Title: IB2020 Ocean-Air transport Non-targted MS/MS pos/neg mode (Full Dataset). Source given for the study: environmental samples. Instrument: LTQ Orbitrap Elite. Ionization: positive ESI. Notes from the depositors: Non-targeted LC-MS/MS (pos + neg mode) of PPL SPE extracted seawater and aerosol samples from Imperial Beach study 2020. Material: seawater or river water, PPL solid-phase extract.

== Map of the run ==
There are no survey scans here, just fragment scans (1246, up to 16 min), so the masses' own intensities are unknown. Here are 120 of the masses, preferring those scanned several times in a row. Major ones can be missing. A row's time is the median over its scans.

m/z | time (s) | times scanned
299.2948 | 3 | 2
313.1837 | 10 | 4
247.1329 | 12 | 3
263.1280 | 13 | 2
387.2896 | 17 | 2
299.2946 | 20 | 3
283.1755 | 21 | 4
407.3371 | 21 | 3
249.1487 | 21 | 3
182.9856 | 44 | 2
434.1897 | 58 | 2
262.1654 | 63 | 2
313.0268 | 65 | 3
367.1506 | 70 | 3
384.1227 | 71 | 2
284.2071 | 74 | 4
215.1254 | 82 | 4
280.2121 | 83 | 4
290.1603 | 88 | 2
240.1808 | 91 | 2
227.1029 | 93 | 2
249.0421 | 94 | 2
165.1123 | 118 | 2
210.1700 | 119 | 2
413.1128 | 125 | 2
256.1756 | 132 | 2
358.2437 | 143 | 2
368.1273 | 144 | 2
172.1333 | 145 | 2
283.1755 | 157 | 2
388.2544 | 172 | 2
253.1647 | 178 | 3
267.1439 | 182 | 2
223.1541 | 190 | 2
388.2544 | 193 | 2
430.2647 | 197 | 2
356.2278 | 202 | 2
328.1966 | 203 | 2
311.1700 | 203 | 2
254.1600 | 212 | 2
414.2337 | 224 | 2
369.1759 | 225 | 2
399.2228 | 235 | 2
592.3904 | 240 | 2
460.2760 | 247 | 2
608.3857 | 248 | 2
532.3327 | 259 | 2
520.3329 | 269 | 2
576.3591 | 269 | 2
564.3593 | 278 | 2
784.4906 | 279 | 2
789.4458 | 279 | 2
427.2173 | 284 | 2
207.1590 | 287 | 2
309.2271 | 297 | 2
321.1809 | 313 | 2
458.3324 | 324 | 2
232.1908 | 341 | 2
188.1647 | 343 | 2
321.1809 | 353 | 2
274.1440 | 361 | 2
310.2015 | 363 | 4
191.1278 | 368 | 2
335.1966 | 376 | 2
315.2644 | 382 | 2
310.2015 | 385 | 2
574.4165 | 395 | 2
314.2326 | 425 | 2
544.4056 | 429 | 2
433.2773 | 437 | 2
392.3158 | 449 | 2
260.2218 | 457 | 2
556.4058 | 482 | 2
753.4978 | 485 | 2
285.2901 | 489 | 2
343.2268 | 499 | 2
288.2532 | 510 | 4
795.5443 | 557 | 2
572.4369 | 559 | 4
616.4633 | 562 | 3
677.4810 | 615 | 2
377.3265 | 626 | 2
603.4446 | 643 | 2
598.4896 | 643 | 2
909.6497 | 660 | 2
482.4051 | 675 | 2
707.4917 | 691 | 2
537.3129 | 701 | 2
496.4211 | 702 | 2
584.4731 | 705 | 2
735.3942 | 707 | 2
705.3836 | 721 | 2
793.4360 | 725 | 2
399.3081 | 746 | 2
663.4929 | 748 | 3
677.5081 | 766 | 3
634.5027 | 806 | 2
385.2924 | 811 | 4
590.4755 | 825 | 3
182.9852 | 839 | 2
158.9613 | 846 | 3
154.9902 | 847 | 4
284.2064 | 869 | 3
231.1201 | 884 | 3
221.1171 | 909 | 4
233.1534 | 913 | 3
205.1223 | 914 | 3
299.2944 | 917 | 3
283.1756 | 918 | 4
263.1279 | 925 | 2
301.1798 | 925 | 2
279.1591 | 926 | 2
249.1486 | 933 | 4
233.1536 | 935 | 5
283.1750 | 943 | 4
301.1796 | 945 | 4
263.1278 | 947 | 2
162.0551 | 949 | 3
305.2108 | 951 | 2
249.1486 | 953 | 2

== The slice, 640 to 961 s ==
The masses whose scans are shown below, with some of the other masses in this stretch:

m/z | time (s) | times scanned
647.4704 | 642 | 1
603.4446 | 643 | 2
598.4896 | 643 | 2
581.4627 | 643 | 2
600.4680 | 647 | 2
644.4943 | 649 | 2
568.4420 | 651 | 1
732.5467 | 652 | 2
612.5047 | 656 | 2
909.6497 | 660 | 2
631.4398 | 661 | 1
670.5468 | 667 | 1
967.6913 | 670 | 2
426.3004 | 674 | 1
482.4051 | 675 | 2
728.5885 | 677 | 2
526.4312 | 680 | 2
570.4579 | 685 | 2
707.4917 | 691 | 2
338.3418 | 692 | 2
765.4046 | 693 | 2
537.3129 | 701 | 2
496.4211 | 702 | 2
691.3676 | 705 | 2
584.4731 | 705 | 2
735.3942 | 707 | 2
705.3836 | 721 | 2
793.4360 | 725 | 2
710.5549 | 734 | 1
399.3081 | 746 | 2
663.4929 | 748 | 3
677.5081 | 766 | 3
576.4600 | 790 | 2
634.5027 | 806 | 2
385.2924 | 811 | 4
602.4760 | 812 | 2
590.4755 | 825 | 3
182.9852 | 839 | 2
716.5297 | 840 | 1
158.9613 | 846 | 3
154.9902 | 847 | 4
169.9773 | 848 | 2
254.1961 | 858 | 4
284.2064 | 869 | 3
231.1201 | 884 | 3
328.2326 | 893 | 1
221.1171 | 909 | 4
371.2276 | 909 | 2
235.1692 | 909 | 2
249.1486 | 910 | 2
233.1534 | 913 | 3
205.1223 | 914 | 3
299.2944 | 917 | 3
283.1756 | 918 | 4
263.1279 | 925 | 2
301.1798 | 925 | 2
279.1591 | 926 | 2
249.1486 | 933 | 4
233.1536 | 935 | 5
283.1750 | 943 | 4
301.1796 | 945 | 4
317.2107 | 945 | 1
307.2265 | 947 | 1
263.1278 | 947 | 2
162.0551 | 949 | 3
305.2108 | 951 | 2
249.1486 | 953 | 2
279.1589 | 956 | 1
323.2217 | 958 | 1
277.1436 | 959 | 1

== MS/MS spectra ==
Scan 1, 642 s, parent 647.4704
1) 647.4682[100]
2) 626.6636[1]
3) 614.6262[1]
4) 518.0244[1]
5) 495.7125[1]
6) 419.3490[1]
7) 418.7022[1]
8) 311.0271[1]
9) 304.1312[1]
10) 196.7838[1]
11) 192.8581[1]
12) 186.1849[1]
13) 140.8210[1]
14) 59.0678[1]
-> Best ion formula, uncertain: C33H68NaO10+. This ion alone may not settle the call.

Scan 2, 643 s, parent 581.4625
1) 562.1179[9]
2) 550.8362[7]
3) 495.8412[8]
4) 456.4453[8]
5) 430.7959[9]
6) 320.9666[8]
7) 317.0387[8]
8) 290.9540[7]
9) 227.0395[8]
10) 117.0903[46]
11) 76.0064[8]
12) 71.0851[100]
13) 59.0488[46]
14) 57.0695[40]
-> Composition C31H65O9+; not identified further. This ion alone may not settle the call. Confidence 0.91.

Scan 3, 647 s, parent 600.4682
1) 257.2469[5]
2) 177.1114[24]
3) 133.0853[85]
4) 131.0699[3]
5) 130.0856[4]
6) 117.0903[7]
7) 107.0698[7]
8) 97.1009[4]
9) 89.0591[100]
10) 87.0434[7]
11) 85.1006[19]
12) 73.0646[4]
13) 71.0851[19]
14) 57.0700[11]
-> Fragments: 177.1114 C8H17O4+, 133.0853 C6H13O3+, 89.0591 C4H9O2+, 85.1006 C6H13+. Putatively Polidocanol (C30H62O10, [M+NH4]+): CCCCCCCCCCCCOCCOCCOCCOCCOCCOCCOCCOCCOCCO Branching and double-bond position are not determined by this spectrum.

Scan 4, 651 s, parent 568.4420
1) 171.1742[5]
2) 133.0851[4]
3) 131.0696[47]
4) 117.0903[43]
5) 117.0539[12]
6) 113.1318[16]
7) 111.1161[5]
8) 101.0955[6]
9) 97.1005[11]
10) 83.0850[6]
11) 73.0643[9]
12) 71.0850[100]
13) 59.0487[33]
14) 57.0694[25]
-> Peaks explained: 131.0696 C6H11O3+, 71.0850 C5H11+. C29H62NO9+; most likely C29H58O9 as [M+NH4]+. No structure assigned. Confidence 0.98.

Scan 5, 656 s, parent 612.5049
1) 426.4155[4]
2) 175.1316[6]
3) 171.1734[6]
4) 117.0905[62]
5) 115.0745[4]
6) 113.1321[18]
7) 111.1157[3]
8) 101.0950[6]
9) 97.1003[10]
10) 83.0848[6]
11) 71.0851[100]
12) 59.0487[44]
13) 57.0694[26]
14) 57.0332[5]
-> Assigned ions: 117.0905 C6H13O2+, 113.1321 C8H17+, 97.1003 C7H13+, 71.0851 C5H11+, 59.0487 C3H7O+, 57.0694 C4H9+. C32H70NO9+; most likely C32H66O9 as [M+NH4]+. No structure assigned. Confidence 0.97.
Possible structures for C32H66O9 [M+NH4]+ (probability):
CCCCCCCCOCC(C)OCC(C)OCC(C)OCC(C)OCC(C)OCC(C)OCC(C)OCC(C)O (in silico): 11%
CCCCC(CC)COCC(C)OCC(C)OCC(C)OCC(C)OCC(C)OCC(C)OCC(C)OCC(C)O (in silico): 5%
something else: 84%

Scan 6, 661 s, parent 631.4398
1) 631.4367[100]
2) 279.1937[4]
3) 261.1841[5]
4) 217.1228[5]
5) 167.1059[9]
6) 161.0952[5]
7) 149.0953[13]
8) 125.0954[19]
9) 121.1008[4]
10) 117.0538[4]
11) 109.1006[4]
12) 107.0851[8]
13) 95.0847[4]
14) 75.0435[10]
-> Best ion formula, uncertain: C32H64NaO10+. This ion alone may not settle the call. Confidence 0.70.

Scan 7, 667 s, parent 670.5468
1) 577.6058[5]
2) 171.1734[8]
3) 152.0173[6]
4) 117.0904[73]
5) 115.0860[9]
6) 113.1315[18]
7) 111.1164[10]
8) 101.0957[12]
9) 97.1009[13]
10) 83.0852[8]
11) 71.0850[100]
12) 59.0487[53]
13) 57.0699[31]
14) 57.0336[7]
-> Assigned product ions: 117.0904 C6H13O2+, 113.1315 C8H17+, 97.1009 C7H13+, 71.0850 C5H11+, 59.0487 C3H7O+, 57.0699 C4H9+. C35H76NO10+; most likely C35H72O10 as [M+NH4]+. No structure assigned. Confidence 0.92. Likely class: Organooxygen compounds.
Possible structures for C35H72O10 [M+NH4]+ (probability):
CCCCCCCCOCC(C)OCC(C)OCC(C)OCC(C)OCC(C)OCC(C)OCC(C)OCC(C)OCC(C)O (in silico): 13%
something else: 87%

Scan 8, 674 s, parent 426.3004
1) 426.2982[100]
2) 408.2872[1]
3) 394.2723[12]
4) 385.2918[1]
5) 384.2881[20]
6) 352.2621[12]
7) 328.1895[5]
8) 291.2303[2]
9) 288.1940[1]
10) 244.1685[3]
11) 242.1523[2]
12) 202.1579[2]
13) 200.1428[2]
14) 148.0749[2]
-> Assigned product ions: 394.2723 C26H36NO2+, 384.2881 C25H38NO2+, 352.2621 C24H34NO+. C27H40NO3+; most likely C27H39NO3 as [M+H]+. No structure assigned. Confidence 0.80.

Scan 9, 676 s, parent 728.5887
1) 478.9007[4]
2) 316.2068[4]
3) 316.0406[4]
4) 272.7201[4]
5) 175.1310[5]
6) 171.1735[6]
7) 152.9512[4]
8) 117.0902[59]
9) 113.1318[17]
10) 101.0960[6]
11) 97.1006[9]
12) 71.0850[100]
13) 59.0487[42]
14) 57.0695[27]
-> Fragments: 117.0902 C6H13O2+, 71.0850 C5H11+. C38H82NO11+; most likely C38H78O11 as [M+NH4]+. No structure assigned. Confidence 0.93.
Possible structures for C38H78O11 [M+NH4]+ (probability):
CCCCCCCCOC(C)COC(C)COC(C)COC(C)COC(C)COC(C)COC(C)COC(C)COC(C)COC(C)CO: 14%
CCCCCCCCOCC(C)OCC(C)OCC(C)OCC(C)OCC(C)OCC(C)OCC(C)OCC(C)OCC(C)OCC(C)O (in silico): 9%
something else: 77%

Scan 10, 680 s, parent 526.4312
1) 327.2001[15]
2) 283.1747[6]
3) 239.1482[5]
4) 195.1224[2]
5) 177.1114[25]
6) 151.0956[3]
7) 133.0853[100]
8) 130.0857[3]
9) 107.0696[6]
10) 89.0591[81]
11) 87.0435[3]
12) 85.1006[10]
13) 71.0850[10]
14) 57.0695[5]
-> Assigned ions: 327.2001 C14H31O8+, 283.1747 C12H27O7+, 107.0696 C4H11O3+, 85.1006 C6H13+, 71.0850 C5H11+, 57.0695 C4H9+. C27H60NO8+; most likely C27H56O8 as [M+NH4]+. No structure assigned. Confidence 0.98. Likely class: Organooxygen compounds.
Possible structures for C27H56O8 [M+NH4]+ (probability):
CCCCCCCCCCCCCOCCOCCOCCOCCOCCOCCOCCO: 19%
CCCCCCCCCCCC(C)OCCOCCOCCOCCOCCOCCOCCO (in silico): 10%
something else: 71%

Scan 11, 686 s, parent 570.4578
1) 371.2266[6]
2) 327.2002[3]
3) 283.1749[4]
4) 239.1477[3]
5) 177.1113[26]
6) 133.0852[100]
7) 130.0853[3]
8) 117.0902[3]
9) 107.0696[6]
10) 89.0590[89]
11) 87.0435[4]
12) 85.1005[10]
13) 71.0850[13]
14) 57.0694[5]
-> Peaks explained: 177.1113 C8H17O4+, 133.0852 C6H13O3+, 107.0696 C4H11O3+, 89.0590 C4H9O2+, 85.1005 C6H13+, 71.0850 C5H11+. C29H64NO9+; most likely C29H60O9 as [M+NH4]+. No structure assigned. Confidence 0.94.
Possible structures for C29H60O9 [M+NH4]+ (probability):
CCCCCCCCCCCC(C)OCCOCCOCCOCCOCCOCCOCCOCCO: 26%
CCCCCCCCCCCCCOCCOCCOCCOCCOCCOCCOCCOCCO: 14%
CCCCCCCCCCC(CC)OCCOCCOCCOCCOCCOCCOCCOCCO (in silico): 4%
CCCCCCC(CCCCCC)OCCOCCOCCOCCOCCOCCOCCOCCO (in silico): 3%
something else: 53%

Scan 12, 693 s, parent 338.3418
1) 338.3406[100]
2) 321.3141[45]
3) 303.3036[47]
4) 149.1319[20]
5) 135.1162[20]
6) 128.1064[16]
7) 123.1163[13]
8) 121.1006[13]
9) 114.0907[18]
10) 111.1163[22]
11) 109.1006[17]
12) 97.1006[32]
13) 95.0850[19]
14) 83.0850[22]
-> Fragments: 321.3141 C22H41O+, 303.3036 C22H39+. Lipid FA 22:1 amide (C22H43NO, [M+H]+), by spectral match. The chain is known only by its carbons and double bonds.

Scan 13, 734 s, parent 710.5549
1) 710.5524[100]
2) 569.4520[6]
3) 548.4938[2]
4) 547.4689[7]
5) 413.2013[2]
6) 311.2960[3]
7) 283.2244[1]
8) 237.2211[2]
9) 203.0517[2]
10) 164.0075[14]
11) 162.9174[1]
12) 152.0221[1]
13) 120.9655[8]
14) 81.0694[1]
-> Likely the lipid HexCer 33:0;O2 (C39H77NO8, [M+Na]+). This ion alone may not settle the call. Confidence 0.88.

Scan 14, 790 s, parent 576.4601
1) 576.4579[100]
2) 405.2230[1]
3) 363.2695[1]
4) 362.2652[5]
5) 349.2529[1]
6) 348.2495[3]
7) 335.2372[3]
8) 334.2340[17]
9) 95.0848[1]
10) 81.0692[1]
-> C33H63NNaO5+; most likely C33H63NO5 as [M+Na]+. No structure assigned. Confidence 0.97. Likely class: Carboxylic acids and derivatives.
Possible structures for C33H63NO5 [M+Na]+ (probability):
NAGly 15:0/16:0, CCCCCCCCCCCCCCC(=O)OC(CCCCCCCC)CCCCCCC(=O)NCC(=O)O: 19%
Topostin B-553, CCCCCCCCCCCCCC(CC(=O)NCC(=O)O)OC(=O)CCCCCCCCCCCC(C)C: 6%
CC(C)CCCCCCCCCCCC(=O)OC(CCCCCCCCCCC(C)C)CC(=O)NCC(=O)O: 3%
something else: 72%

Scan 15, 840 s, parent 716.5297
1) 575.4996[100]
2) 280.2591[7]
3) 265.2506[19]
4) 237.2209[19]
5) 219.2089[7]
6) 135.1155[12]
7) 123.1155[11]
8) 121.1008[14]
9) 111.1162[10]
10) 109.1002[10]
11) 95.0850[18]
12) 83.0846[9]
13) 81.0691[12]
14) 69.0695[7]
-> By mass alone: 121.1008 C9H13+, 111.1162 C8H15+, 95.0850 C7H11+, 81.0691 C6H9+, 69.0695 C5H9+.

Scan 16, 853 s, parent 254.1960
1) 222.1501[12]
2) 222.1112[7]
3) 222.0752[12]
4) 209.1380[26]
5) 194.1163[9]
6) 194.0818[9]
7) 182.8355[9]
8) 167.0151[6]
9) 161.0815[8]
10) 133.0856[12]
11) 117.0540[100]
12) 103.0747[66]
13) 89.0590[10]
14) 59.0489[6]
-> Peaks explained: 209.1380 C9H21O5+, 133.0856 C6H13O3+, 117.0540 C5H9O3+, 103.0747 C5H11O2+, 89.0590 C4H9O2+, 59.0489 C3H7O+. C11H28NO5+; most likely C11H24O5 as [M+NH4]+. No structure assigned. Confidence 0.80.
Possible structures for C11H24O5 [M+NH4]+ (probability):
1-[2-[2-(2-ethoxyethoxy)ethoxy]ethoxy]-2-methoxyethane, CCOCCOCCOCCOCCOC: 12%
something else: 88%

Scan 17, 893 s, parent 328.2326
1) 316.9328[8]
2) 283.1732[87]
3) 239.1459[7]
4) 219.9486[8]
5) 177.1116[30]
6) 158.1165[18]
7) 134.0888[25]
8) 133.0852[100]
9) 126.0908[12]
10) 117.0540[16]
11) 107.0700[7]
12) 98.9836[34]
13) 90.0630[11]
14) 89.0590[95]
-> Assigned product ions: 283.1732 C12H27O7+, 177.1116 C8H17O4+, 133.0852 C6H13O3+, 89.0590 C4H9O2+. C14H34NO7+; most likely C14H30O7 as [M+NH4]+. No structure assigned. Confidence 0.90.
Possible structures for C14H30O7 [M+NH4]+ (probability):
CCOCCOCCOCCOCCOCCOCCO: 29%
CCC(O)COCCOCCOCCOCCOCCO: 3%
something else: 68%

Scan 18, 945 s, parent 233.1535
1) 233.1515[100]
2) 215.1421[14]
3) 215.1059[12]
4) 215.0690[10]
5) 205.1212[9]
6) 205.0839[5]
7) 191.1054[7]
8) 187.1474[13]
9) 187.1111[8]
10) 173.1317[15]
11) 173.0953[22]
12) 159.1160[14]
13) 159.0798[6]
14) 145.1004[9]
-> Peaks explained: 215.1421 C15H19O+, 173.1317 C13H17+, 173.0953 C12H13O+, 159.1160 C12H15+. Composition C15H21O2+; not identified further. Confidence 1.00.

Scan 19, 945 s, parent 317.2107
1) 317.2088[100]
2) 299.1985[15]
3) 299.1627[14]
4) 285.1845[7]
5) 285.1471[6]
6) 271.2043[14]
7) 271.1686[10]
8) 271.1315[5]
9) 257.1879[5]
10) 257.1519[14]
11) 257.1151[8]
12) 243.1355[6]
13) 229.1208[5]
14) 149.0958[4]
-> Assigned product ions: 299.1985 C20H27O2+, 285.1845 C19H25O2+, 271.2043 C19H27O+, 271.1686 C18H23O2+, 257.1519 C17H21O2+, 229.1208 C15H17O2+. Composition C20H29O3+; not identified further. Confidence 0.98.

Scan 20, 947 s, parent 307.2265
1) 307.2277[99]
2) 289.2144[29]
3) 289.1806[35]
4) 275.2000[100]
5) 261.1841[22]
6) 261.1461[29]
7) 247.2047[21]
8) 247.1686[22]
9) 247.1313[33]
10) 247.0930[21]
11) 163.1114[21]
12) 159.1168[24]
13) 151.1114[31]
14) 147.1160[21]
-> Losses from the precursor: H2O to 289.2144, CH4O to 275.2000, C2H6O to 261.1841, C2H4O2 to 247.2047. By mass alone: 163.1114 C11H15O+, 151.1114 C10H15O+, 147.1160 C11H15+.

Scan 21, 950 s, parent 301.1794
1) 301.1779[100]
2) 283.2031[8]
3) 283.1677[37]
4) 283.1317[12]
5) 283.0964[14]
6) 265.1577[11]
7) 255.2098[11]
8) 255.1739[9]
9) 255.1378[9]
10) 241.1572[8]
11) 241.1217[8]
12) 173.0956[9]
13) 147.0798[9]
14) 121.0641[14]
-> Fragment formulas: 283.1677 C19H23O2+, 265.1577 C19H21O+, 255.1378 C17H19O2+, 121.0641 C8H9O+. Composition C19H25O3+; not identified further. Confidence 1.00.
Possible structures for C19H24O3 [M+H]+ (probability):
CC12C=CC(=O)C=C1CCC1C2C(O)CC2(C)C(=O)CCC12: 12%
Testolactone, CC12CCC3C(CCC4=CC(=O)C=CC43C)C1CCC(=O)O2: 5%
something else: 83%

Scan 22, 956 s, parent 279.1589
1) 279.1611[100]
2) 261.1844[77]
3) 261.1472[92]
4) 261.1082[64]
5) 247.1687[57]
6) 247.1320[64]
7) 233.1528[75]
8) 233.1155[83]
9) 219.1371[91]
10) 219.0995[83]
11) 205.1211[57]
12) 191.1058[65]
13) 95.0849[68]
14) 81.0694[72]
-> Composition C16H23O4+; not identified further. Confidence 0.98.

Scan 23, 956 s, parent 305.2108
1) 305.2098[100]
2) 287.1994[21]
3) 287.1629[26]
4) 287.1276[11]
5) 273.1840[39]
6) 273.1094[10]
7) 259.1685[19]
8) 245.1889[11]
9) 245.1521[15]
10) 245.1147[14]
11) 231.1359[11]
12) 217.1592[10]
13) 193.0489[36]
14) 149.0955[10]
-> Composition C19H29O3+; not identified further. Confidence 0.98.

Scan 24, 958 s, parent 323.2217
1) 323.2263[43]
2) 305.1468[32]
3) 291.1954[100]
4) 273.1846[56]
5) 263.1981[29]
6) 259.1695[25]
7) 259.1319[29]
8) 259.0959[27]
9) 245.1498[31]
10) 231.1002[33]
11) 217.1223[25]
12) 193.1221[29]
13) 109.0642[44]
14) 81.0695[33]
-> Fragments: 273.1846 C18H25O2+, 193.1221 C12H17O2+, 109.0642 C7H9O+, 81.0695 C6H9+. Composition C19H31O4+; not identified further.

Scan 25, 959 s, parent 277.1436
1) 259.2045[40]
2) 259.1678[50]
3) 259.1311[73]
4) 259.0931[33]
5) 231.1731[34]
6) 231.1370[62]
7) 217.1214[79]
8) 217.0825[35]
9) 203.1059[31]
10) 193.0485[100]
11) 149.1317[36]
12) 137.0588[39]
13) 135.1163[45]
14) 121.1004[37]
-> Assigned ions: 259.1311 C16H19O3+, 217.1214 C14H17O2+, 193.0485 C10H9O4+. Composition C16H21O4+; not identified further. Confidence 0.97.

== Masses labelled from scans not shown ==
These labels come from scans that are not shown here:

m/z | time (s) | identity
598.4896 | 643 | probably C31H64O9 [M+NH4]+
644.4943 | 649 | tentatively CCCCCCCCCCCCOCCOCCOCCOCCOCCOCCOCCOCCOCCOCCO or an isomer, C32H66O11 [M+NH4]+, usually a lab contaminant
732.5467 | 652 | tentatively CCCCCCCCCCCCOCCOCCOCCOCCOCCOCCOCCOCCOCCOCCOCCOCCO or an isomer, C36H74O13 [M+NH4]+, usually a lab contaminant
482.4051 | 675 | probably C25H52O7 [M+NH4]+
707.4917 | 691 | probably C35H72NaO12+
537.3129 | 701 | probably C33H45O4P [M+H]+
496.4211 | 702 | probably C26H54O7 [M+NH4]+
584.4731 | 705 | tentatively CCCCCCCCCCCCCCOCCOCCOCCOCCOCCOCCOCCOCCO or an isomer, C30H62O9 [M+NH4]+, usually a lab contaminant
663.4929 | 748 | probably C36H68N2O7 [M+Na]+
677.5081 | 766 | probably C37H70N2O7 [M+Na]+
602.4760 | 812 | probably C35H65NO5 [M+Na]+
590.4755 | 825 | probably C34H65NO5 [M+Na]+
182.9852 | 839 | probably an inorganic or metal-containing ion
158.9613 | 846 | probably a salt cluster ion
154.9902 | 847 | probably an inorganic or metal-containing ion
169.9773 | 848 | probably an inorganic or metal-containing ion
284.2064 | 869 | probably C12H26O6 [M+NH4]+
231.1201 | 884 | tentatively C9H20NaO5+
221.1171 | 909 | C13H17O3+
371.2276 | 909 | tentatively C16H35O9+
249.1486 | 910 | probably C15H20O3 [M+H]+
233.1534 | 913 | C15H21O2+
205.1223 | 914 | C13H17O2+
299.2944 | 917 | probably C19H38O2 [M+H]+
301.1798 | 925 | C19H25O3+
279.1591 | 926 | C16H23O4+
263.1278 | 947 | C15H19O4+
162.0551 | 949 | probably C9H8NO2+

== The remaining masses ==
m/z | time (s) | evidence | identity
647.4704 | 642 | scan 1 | tentatively C33H68NaO10+
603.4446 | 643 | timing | probably [M+Na]+ of the molecule that gives 598.4896 (C31H64O9)
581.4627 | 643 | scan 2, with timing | probably [M+H]+ of the molecule that gives 598.4896 (C31H64O9)
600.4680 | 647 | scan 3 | putatively Polidocanol or an isomer, C30H62O10 [M+NH4]+, usually a lab contaminant
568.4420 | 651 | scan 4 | probably C29H58O9 [M+NH4]+
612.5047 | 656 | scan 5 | probably C32H66O9 [M+NH4]+
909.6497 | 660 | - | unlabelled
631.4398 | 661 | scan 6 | tentatively C32H64NaO10+
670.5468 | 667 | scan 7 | probably C35H72O10 [M+NH4]+
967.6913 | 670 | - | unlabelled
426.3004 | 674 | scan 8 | probably C27H39NO3 [M+H]+
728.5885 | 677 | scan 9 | probably C38H78O11 [M+NH4]+
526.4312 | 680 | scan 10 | probably C27H56O8 [M+NH4]+
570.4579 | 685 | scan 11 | probably C29H60O9 [M+NH4]+
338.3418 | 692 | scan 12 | putatively FA 22:1 amide, C22H43NO [M+H]+, usually a lab contaminant
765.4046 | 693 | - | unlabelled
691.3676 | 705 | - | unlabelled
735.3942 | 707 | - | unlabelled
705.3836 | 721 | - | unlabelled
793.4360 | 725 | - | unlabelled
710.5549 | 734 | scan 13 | likely HexCer 33:0;O2, C39H77NO8 [M+Na]+
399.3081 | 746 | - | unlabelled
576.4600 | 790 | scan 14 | probably C33H63NO5 [M+Na]+
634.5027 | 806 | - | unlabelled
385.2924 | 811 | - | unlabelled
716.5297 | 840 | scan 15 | unlabelled
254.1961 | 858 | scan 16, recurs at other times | probably C11H24O5 [M+NH4]+ (perhaps background, or a peak's tail)
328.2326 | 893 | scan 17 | probably C14H30O7 [M+NH4]+
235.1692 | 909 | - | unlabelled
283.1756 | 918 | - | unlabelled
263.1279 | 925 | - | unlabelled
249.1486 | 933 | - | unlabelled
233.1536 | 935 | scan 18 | C15H21O2+
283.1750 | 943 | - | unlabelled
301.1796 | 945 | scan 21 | C19H25O3+
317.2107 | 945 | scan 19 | C20H29O3+
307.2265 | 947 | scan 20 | unlabelled
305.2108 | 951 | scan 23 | C19H29O3+
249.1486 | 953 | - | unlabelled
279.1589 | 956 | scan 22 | C16H23O4+
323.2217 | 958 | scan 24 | probably C19H31O4+
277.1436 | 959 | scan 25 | C16H21O4+

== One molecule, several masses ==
- At 643 s, 3 masses probably come from one molecule, C31H64O9: 598.4896 [M+NH4]+, 581.4627 [M+H]+ and 603.4446 [M+Na]+.